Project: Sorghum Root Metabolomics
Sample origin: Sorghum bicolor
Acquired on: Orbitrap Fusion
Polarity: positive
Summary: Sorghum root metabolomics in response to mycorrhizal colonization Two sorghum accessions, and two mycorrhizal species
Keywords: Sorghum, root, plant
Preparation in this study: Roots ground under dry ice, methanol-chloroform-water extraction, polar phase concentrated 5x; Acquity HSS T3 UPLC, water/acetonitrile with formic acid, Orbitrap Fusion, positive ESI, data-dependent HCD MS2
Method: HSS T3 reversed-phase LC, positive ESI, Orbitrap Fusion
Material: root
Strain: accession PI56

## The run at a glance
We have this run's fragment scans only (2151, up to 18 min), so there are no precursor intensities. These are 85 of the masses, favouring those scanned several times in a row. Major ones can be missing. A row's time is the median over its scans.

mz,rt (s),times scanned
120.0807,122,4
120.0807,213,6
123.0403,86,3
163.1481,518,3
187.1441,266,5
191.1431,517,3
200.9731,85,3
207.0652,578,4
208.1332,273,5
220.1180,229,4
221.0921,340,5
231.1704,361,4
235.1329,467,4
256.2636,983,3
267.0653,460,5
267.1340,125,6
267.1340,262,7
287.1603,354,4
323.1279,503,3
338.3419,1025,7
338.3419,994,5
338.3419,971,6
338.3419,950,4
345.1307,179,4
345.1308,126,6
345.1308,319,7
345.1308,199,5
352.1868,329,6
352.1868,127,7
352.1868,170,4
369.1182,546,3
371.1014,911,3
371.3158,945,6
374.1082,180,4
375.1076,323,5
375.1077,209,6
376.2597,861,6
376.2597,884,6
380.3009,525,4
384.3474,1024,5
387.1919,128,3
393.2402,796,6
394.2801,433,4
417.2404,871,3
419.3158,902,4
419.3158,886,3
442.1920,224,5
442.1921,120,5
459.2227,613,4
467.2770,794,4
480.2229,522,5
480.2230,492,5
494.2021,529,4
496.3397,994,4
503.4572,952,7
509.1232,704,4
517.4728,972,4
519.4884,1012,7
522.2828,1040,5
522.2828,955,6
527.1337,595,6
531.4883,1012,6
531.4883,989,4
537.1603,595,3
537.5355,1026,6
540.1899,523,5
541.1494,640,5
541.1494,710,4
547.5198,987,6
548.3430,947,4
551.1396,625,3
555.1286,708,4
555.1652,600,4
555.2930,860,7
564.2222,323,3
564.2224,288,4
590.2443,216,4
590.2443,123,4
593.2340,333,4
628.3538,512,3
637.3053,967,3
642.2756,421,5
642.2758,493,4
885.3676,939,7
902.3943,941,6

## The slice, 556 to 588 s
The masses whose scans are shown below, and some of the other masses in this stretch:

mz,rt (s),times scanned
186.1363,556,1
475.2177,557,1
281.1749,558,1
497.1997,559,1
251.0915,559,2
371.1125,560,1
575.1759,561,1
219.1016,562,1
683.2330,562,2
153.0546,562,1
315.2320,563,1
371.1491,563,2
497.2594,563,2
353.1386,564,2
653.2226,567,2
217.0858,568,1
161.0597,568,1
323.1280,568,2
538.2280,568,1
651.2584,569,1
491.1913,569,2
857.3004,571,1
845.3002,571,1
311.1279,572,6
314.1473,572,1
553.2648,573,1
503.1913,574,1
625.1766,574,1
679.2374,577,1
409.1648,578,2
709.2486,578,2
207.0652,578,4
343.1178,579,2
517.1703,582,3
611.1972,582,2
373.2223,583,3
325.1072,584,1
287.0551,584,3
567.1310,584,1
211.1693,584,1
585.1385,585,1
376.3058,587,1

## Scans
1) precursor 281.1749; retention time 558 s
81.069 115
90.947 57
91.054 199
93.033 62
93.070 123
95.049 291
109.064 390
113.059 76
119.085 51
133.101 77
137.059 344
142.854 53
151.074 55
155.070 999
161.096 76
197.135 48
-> C16H25O4+; most likely C16H24O4 as [M+H]+. No structure assigned. (p = 0.93)

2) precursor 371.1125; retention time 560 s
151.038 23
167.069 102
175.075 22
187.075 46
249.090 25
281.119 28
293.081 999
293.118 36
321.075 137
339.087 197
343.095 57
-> C20H19O7+; most likely C20H18O7 as [M+H]+. No structure assigned. (p = 0.85)

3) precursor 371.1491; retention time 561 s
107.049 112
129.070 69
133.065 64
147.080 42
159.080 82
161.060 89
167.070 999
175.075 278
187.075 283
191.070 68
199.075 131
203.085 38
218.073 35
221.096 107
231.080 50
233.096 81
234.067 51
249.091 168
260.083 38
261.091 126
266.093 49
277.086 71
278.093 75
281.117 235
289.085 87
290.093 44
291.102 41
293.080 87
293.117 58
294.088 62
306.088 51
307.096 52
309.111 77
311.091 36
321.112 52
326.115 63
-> Ion formula probably C21H23O6+. (p = 0.88)

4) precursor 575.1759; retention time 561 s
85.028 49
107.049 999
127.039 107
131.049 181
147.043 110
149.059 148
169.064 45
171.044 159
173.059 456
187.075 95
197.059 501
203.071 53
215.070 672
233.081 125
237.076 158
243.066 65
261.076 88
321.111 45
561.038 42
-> The ion is C28H31O13+. (p = 0.96)

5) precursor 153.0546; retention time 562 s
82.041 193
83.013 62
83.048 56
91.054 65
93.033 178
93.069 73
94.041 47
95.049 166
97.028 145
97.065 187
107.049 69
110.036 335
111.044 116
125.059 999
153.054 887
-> The ion is C8H9O3+. (p = 1.00)

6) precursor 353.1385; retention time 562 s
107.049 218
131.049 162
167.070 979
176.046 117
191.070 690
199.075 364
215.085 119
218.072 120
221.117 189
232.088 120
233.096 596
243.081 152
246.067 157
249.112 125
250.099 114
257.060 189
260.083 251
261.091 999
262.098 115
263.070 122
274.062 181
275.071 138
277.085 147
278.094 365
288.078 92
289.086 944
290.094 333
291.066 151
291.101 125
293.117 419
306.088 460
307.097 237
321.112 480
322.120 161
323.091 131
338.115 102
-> The ion is C21H21O5+. (p = 1.00)

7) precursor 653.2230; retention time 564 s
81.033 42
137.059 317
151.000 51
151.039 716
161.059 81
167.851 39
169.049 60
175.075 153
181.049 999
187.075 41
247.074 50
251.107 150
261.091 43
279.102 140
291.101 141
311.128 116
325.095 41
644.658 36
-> Ion formula probably C34H37O13+. (p = 0.90)

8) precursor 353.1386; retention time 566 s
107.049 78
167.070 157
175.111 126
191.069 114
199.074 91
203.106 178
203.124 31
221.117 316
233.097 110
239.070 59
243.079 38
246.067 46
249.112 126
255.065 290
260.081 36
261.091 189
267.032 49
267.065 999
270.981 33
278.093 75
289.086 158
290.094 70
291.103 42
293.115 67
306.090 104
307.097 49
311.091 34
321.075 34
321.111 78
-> Ion formula probably C21H21O5+. (p = 0.69)

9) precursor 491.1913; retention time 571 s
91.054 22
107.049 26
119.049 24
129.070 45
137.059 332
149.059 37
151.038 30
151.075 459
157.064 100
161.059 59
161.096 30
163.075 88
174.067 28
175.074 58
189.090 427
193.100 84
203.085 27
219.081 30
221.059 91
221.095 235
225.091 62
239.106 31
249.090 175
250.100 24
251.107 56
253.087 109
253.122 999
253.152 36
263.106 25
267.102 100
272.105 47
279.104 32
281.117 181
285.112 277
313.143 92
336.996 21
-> Ion formula probably C25H31O10+. (p = 0.78)

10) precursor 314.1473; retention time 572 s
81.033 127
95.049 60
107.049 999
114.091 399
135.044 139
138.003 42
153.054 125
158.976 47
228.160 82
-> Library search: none. No confident formula. By mass alone: 153.054 C8H9O3+, 114.091 C6H12NO+, 107.049 C7H7O+, 95.049 C6H7O+, 81.033 C5H5O+.

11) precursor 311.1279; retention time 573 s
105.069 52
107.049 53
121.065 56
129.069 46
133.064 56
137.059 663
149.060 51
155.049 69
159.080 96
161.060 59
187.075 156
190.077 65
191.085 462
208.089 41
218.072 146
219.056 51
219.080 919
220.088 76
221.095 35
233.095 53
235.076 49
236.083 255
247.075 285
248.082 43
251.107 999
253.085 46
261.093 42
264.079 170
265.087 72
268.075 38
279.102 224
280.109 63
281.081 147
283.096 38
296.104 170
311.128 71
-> The ion is C19H19O4+. (p = 1.00)

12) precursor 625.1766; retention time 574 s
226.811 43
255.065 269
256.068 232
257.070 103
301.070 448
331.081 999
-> The ion is C28H33O16+.

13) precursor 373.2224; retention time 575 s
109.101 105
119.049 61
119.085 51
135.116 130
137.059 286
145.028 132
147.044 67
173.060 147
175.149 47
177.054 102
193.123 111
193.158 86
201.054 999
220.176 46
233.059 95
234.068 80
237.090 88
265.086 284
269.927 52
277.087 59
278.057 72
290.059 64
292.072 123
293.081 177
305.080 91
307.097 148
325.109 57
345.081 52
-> C19H33O7+; most likely C19H32O7 as [M+H]+. No structure assigned. A better scan would help confirm this. (p = 0.91).
Possible structures for C19H32O7 [M+H]+ (probability):
- 11% CC1=CC(=O)CC(C)(C)C1CCC(C)OC1OC(CO)C(O)C(O)C1O
- 89% not listed

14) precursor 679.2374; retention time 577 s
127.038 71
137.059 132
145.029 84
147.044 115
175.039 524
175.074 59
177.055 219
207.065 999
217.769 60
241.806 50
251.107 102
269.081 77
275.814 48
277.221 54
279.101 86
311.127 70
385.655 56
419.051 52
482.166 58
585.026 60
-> Ion formula probably C36H39O13+. A better scan would help confirm this. (p = 0.65)

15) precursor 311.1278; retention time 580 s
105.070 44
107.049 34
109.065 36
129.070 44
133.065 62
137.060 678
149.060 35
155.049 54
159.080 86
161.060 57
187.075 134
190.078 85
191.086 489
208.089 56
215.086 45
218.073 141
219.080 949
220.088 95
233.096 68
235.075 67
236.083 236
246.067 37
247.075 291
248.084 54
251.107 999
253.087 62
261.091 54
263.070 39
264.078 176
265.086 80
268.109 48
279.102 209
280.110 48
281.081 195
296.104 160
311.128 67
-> The ion is C19H19O4+. (p = 1.00)

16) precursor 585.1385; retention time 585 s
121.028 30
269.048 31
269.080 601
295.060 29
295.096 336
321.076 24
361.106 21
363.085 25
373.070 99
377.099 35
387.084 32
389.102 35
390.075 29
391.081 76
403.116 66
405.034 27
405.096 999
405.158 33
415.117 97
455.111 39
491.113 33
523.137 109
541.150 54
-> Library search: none. Formula candidates: C18H30N2NaO18+ 0.08.

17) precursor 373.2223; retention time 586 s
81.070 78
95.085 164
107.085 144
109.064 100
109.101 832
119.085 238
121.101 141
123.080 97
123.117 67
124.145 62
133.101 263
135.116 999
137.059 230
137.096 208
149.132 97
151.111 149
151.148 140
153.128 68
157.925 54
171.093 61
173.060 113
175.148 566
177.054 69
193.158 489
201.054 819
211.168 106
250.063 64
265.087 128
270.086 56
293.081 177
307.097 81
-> C19H33O7+; most likely C19H32O7 as [M+H]+. No structure assigned. (p = 0.83)

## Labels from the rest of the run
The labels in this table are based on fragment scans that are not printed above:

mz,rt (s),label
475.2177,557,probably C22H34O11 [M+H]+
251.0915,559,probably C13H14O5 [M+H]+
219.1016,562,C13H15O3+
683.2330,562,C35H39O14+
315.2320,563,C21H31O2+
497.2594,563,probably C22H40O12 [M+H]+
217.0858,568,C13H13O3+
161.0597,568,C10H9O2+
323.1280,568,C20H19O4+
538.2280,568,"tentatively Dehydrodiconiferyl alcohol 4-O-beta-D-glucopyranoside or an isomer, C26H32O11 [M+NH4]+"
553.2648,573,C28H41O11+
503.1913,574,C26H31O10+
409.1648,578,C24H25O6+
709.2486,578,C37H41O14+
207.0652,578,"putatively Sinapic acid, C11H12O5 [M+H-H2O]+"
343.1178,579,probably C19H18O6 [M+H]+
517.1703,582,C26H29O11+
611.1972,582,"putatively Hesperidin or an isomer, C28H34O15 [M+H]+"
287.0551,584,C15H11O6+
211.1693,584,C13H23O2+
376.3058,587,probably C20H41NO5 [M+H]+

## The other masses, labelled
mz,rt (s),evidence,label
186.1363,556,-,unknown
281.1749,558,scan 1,probably C16H24O4 [M+H]+
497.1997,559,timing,probably [M+Na]+ of the molecule that gives 475.2177 (C22H34O11)
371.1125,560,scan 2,probably C20H18O7 [M+H]+
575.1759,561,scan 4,C28H31O13+
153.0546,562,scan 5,C8H9O3+
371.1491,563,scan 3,tentatively C21H23O6+
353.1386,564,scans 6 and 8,C21H21O5+
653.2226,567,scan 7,tentatively C34H37O13+
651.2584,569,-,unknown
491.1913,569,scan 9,tentatively C25H31O10+
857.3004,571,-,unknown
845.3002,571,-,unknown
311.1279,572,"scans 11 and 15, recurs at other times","C19H19O4+ (perhaps background, or a peak's tail)"
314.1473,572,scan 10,unknown
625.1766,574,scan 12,probably C28H33O16+
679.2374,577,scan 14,tentatively C36H39O13+
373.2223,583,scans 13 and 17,probably C19H32O7 [M+H]+
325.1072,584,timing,probably [M+H-H2O]+ of the molecule that gives 343.1178 (C19H18O6)
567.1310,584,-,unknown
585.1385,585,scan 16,unknown

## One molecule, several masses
- At 557 s, 2 masses probably come from one molecule, C22H34O11: 475.2177 [M+H]+ and 497.1997 [M+Na]+.
- At 579 s, 2 masses probably come from one molecule, C19H18O6: 343.1178 [M+H]+ and 325.1072 [M+H-H2O]+.